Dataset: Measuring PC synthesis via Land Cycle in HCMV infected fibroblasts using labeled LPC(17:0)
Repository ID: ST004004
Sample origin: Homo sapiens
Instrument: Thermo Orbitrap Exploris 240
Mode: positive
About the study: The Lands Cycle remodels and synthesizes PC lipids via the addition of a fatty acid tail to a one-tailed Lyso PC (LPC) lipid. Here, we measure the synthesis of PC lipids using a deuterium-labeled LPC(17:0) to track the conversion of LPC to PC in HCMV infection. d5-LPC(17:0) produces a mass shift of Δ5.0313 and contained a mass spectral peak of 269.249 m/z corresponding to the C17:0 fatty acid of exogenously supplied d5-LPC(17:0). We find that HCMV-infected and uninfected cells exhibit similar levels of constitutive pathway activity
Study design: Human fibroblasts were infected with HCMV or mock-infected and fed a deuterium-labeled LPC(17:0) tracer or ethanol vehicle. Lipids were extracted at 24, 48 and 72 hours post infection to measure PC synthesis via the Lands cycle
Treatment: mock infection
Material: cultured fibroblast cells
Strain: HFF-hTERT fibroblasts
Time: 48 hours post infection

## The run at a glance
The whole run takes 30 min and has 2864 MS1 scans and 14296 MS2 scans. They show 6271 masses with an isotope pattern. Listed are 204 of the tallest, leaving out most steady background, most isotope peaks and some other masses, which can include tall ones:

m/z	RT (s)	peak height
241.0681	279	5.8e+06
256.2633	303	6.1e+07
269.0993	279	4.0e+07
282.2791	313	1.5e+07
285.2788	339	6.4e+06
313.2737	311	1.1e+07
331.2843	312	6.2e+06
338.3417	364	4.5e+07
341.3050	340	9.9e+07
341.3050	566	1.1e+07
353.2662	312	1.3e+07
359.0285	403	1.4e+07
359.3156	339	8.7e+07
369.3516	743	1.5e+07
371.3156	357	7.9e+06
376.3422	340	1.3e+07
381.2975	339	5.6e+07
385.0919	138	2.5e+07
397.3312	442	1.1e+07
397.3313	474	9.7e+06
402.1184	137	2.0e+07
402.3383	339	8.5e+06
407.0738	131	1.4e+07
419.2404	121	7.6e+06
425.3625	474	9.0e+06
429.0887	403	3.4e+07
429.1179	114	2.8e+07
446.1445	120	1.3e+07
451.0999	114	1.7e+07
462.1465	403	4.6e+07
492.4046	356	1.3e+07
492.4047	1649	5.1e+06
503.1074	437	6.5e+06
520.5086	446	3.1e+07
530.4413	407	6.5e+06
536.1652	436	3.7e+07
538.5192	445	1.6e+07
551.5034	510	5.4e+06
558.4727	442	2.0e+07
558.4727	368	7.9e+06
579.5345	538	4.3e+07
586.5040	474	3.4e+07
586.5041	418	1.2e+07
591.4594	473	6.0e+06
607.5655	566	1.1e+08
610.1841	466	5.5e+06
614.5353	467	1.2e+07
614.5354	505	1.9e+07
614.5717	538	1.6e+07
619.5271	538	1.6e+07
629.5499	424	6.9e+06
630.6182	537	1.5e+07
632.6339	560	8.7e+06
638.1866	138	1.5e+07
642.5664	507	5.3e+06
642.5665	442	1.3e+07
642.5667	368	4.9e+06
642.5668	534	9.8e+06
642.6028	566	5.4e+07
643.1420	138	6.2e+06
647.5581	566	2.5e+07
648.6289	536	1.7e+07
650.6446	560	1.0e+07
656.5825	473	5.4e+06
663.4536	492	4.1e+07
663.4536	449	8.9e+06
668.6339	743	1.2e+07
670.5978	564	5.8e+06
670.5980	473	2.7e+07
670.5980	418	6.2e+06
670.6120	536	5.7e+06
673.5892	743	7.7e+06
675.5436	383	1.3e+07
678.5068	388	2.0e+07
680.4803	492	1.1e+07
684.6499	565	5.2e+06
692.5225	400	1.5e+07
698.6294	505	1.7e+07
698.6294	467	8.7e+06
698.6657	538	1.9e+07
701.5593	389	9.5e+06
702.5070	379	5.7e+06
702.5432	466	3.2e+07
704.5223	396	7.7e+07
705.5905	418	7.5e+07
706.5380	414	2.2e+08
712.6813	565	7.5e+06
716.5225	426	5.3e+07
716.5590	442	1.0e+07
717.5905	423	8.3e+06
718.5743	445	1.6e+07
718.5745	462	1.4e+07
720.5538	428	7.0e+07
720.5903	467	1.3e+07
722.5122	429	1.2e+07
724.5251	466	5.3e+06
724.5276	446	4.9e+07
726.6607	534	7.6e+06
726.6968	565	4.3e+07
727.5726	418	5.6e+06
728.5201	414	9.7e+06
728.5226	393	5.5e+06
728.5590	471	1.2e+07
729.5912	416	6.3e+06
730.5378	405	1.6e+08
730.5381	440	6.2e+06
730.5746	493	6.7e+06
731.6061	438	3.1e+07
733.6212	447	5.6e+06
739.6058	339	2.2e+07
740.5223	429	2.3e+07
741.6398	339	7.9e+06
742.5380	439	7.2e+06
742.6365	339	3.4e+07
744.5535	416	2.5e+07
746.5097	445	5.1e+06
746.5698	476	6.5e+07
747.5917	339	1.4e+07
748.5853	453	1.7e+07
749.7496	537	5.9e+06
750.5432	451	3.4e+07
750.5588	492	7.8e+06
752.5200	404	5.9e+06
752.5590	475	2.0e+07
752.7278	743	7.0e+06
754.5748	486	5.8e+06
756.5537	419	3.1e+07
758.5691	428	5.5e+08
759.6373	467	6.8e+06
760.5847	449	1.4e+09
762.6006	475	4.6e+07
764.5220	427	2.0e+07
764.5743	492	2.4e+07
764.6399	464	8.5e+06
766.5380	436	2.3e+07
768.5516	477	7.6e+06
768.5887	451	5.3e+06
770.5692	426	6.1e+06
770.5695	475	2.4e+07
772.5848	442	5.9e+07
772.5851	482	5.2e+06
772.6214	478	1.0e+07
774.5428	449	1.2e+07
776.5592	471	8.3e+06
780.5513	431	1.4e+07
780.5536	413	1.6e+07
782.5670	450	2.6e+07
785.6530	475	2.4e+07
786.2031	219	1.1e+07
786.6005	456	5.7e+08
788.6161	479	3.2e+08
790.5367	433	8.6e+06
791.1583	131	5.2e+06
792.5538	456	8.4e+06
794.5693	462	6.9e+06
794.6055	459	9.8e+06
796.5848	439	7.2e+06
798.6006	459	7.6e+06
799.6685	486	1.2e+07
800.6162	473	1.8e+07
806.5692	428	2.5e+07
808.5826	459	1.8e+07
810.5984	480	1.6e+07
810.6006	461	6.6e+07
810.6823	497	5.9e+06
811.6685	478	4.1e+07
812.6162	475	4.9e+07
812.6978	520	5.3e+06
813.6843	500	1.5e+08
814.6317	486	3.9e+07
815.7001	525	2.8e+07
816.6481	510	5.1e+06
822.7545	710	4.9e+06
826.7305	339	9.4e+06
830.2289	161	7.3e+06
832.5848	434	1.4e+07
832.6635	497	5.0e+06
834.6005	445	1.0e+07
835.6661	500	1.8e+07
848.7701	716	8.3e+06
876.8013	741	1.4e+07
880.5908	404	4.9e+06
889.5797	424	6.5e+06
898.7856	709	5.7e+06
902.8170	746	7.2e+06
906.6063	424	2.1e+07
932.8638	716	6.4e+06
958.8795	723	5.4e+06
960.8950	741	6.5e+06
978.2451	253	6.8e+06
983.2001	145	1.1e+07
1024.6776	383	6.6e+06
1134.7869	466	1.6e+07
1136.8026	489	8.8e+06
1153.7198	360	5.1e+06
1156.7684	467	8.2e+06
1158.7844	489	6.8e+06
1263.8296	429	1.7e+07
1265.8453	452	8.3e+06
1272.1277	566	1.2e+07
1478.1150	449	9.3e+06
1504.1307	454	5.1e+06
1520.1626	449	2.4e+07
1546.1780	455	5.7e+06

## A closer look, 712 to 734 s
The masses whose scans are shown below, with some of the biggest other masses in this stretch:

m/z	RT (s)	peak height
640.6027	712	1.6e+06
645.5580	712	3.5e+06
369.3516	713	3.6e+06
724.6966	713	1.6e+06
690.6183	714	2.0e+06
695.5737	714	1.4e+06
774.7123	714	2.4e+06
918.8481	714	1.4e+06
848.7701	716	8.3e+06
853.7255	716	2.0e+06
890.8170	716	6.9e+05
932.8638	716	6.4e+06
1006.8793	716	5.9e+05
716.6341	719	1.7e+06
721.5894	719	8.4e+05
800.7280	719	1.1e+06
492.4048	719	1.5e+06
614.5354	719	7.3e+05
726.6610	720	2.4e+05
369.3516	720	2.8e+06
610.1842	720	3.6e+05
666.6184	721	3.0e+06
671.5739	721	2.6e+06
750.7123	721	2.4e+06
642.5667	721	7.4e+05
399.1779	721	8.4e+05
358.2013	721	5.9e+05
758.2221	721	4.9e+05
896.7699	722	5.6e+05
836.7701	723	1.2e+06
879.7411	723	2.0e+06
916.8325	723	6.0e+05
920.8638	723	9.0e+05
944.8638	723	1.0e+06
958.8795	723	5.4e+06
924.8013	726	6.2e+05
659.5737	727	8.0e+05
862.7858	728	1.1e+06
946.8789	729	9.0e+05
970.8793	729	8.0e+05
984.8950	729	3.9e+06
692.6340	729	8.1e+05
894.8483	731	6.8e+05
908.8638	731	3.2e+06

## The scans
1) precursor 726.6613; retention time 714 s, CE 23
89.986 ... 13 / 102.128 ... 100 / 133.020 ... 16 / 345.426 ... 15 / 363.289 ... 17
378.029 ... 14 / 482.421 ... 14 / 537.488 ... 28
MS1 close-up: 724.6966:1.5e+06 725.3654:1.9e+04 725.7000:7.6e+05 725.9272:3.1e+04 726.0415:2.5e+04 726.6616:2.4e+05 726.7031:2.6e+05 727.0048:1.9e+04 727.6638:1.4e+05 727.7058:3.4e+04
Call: Best ion formula, uncertain: C44H88NO6+. The spectrum may be mixed.
Annotated peaks:
363.289: C23H39O3+
482.421: C29H56NO4+
537.488: C34H65O4+

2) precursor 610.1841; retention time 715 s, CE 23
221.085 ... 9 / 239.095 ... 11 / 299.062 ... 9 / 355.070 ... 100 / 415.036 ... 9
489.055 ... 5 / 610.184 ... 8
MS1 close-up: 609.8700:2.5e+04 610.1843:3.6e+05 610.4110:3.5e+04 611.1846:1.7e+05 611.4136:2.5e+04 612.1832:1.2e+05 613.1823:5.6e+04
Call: Reads as siloxane background ion.

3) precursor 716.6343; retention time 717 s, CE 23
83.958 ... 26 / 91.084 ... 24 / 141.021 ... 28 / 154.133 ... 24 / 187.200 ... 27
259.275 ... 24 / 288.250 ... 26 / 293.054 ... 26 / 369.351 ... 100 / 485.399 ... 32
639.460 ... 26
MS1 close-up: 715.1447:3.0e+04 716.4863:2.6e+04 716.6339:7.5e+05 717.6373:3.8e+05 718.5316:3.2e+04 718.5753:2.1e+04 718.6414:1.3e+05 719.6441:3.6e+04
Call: Best ion formula, uncertain: C49H82NO2+. Some main peaks are unassigned, so the spectrum may be mixed.

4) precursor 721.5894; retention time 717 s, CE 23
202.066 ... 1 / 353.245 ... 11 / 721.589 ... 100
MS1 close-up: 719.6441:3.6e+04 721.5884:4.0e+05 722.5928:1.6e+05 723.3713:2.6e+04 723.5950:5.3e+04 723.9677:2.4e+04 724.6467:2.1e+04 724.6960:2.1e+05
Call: Tentatively the lipid CE 22:5 (C49H78O2, [M+Na]+). A better scan would help confirm this.
Annotated peaks:
353.245: C22H34NaO2+
721.589: C49H78NaO2+ precursor

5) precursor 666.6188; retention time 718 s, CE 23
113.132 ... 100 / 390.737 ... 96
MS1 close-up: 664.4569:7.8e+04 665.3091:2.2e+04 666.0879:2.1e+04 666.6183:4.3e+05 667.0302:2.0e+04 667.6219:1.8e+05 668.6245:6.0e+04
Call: Tentatively the lipid CE 18:2 (C45H76O2, [M+NH4]+). Another ion of the same compound would help confirm this.
Annotated peaks:
113.132: C8H17+

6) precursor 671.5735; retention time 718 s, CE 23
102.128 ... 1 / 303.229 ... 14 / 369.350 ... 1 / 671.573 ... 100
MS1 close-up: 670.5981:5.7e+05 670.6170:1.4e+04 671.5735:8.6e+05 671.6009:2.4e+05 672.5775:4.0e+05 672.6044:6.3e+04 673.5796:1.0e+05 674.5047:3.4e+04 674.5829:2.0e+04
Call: Comes out with scan 5, and together they fit one molecule, C45H76O2, as [M+NH4]+ there and [M+Na]+ here. Likely the lipid CE 18:2 (C45H76O2, [M+Na]+).
Annotated peaks:
303.229: C18H32NaO2+
369.350: C27H45+
671.573: C45H76NaO2+ precursor

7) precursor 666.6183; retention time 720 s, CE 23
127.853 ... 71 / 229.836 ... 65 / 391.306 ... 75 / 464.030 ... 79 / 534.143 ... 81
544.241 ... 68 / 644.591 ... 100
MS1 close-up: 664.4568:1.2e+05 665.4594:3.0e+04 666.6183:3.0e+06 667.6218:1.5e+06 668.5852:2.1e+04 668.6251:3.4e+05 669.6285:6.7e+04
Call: Appears at about the same time as scan 6, and the two masses fit one molecule, C45H76O2, as [M+Na]+ there and [M+NH4]+ here. The ion is then C45H80NO2+.

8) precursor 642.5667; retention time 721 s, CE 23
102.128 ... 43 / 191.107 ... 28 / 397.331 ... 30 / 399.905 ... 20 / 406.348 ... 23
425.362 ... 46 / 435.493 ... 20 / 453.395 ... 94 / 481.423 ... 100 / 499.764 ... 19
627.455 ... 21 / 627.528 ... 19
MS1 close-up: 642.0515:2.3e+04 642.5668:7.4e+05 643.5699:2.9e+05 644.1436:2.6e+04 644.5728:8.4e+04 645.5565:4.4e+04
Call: Ion formula C38H76NO6+; adduct and structure open.

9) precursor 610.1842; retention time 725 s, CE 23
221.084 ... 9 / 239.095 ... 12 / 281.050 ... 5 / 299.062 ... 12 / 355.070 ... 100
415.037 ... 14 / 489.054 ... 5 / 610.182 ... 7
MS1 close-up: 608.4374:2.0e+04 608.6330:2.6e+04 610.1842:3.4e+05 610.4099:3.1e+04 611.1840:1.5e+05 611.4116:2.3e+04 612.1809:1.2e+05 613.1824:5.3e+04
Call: Reads as siloxane background ion.

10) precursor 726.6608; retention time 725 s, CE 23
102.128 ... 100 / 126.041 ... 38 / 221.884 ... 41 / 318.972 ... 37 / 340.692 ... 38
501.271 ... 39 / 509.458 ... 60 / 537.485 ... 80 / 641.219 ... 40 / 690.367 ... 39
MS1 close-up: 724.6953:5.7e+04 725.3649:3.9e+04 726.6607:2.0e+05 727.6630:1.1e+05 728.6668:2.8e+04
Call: Best ion formula, uncertain: C44H88NO6+.

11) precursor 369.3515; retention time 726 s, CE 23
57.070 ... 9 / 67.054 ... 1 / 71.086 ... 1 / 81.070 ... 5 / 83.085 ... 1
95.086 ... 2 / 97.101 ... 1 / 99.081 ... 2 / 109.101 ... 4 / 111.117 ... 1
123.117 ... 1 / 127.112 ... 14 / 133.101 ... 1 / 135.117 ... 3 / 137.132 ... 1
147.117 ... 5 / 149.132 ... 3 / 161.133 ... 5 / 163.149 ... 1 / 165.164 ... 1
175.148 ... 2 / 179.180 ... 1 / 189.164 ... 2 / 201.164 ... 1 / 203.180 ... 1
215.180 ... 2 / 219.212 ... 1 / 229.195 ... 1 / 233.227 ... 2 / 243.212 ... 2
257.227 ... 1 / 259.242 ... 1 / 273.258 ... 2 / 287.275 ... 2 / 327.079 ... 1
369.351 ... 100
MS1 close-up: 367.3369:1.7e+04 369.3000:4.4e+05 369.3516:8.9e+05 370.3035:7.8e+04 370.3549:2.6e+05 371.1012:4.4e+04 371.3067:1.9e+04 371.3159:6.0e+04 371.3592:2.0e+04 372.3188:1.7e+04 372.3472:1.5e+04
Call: Elutes with scan 6, whose fragments include this mass, so it may be a piece formed before the scan. From this scan alone: Ion formula C27H45+; adduct and structure open.
Annotated peaks:
57.070: C4H9+
67.054: C5H7+
71.086: C5H11+
81.070: C6H9+
83.085: C6H11+
95.086: C7H11+
97.101: C7H13+
109.101: C8H13+
111.117: C8H15+
123.117: C9H15+
133.101: C10H13+
135.117: C10H15+
137.132: C10H17+
147.117: C11H15+
149.132: C11H17+
161.133: C12H17+
163.149: C12H19+
165.164: C12H21+
175.148: C13H19+
179.180: C13H23+
189.164: C14H21+
201.164: C15H21+
203.180: C15H23+
215.180: C16H23+
229.195: C17H25+
233.227: C17H29+
243.212: C18H27+
257.227: C19H29+
259.242: C19H31+
273.258: C20H33+ loss of C7H12
369.351: C27H45+ precursor

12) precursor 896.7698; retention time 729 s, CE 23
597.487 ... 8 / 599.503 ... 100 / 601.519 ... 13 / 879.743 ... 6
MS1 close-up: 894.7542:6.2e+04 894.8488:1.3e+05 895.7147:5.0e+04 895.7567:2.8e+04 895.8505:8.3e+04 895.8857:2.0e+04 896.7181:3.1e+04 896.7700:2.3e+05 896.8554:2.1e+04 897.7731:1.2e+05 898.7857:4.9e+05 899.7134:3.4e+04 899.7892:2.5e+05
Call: Best ion formula, uncertain: C57H102NO6+.
Annotated peaks:
597.487: C39H65O4+
599.503: C39H67O4+
601.519: C39H69O4+
879.743: C57H99O6+ loss of NH3

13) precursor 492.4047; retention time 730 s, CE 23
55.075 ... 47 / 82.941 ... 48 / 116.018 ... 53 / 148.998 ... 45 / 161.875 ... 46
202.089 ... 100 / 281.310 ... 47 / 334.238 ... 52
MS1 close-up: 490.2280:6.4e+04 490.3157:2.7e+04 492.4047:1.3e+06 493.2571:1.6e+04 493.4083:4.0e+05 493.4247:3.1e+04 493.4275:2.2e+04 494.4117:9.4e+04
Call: Best ion formula, uncertain: C30H54NO4+. A better scan would help confirm this. Some main peaks are unassigned, so the spectrum may be mixed.

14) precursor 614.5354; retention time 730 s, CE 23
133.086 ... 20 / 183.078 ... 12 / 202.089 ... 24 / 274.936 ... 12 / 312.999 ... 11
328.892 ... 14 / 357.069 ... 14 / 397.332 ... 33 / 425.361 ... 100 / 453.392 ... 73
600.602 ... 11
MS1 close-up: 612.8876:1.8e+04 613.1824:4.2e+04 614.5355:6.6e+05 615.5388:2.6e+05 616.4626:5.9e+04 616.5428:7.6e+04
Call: C36H72NO6+; most likely C36H68O6 as [M+NH4]+. No structure assigned.

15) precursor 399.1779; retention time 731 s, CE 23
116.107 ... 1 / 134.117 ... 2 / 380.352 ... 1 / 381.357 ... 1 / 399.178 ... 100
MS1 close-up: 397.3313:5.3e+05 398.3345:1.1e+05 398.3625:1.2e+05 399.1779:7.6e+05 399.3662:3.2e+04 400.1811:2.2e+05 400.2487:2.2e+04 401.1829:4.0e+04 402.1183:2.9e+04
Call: Best ion formula, uncertain: C21H28NaO6+. Another ion of the same compound would help confirm this.

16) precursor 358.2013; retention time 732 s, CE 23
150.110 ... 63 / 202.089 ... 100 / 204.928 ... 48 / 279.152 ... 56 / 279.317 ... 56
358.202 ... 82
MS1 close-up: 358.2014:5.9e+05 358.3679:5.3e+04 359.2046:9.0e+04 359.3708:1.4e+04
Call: Ion formula C21H28NO4+; adduct and structure open. A better scan would help confirm this.

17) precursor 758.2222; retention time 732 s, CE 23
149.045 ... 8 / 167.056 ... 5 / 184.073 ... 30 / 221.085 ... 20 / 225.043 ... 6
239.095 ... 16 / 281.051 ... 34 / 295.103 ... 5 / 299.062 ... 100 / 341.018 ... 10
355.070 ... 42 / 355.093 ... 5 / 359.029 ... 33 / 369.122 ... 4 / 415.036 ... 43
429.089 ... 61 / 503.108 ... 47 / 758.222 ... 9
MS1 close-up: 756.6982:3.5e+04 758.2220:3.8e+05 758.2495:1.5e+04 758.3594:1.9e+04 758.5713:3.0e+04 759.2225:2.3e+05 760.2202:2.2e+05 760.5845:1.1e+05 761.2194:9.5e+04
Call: Formula: undetermined. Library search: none.

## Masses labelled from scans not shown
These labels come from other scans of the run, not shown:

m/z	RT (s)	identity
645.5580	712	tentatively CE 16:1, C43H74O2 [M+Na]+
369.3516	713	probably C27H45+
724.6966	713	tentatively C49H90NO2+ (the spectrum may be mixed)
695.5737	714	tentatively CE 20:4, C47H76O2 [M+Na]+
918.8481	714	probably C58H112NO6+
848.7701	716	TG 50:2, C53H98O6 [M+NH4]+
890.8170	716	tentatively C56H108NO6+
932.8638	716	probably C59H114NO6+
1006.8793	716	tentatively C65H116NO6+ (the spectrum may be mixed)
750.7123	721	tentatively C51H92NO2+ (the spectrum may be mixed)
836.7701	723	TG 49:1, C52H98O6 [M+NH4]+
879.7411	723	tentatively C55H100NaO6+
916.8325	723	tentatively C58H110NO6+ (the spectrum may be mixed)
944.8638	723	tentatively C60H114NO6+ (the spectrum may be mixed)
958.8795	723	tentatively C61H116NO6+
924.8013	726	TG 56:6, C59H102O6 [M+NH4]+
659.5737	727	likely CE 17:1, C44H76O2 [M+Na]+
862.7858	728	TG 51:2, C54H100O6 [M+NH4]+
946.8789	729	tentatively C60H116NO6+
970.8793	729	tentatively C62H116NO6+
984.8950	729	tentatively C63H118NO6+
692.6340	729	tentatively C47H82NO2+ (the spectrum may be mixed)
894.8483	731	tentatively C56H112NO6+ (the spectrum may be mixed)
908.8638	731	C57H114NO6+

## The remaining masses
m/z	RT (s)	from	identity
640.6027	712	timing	probably [M+NH4]+ of the molecule that gives 645.5580 (tentatively CE 16:1)
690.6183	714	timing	probably [M+NH4]+ of the molecule that gives 695.5737 (tentatively CE 20:4)
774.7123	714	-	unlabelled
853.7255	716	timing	probably [M+Na]+ of the molecule that gives 848.7701 (TG 50:2)
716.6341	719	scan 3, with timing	probably [M+NH4]+ of the molecule that gives 721.5894 (tentatively CE 22:5)
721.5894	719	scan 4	tentatively CE 22:5, C49H78O2 [M+Na]+
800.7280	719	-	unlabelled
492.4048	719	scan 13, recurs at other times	tentatively C30H54NO4+ (the spectrum may be mixed) (perhaps background, or a peak's tail)
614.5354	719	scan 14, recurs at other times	probably C36H68O6 [M+NH4]+ (perhaps background, or a peak's tail)
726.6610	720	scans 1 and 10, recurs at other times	tentatively C44H88NO6+ (the spectrum may be mixed) (perhaps background, or a peak's tail)
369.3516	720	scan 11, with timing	C27H45+, probably an in-source fragment of the molecule that gives 671.5739 (likely CE 18:2)
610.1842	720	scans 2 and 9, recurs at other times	probably a siloxane background ion (perhaps background, or a peak's tail)
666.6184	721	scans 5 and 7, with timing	probably [M+NH4]+ of the molecule that gives 671.5739 (likely CE 18:2)
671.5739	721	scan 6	likely CE 18:2, C45H76O2 [M+Na]+
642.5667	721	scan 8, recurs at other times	probably C38H76NO6+ (perhaps background, or a peak's tail)
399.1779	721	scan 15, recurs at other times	tentatively C21H28NaO6+ (perhaps background, or a peak's tail)
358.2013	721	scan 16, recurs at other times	probably C21H28NO4+ (perhaps background, or a peak's tail)
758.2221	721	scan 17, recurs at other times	unlabelled (perhaps background, or a peak's tail)
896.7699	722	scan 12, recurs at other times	tentatively C57H102NO6+ (perhaps background, or a peak's tail)
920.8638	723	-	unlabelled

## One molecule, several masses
- At 712 s, 2 masses probably come from one molecule, tentatively CE 16:1 (C43H74O2): 645.5580 [M+Na]+ and 640.6027 [M+NH4]+.
- At 714 s, 2 masses probably come from one molecule, tentatively CE 20:4 (C47H76O2): 695.5737 [M+Na]+ and 690.6183 [M+NH4]+.
- At 716 s, 2 masses probably come from one molecule, TG 50:2 (C53H98O6): 848.7701 [M+NH4]+ and 853.7255 [M+Na]+.
- At 719 s, 2 masses probably come from one molecule, tentatively CE 22:5 (C49H78O2): 721.5894 [M+Na]+ and 716.6341 [M+NH4]+.
- At 721 s, 3 masses probably come from one molecule, likely CE 18:2 (C45H76O2): 671.5739 [M+Na]+, 666.6184 [M+NH4]+ and 369.3516 fragment.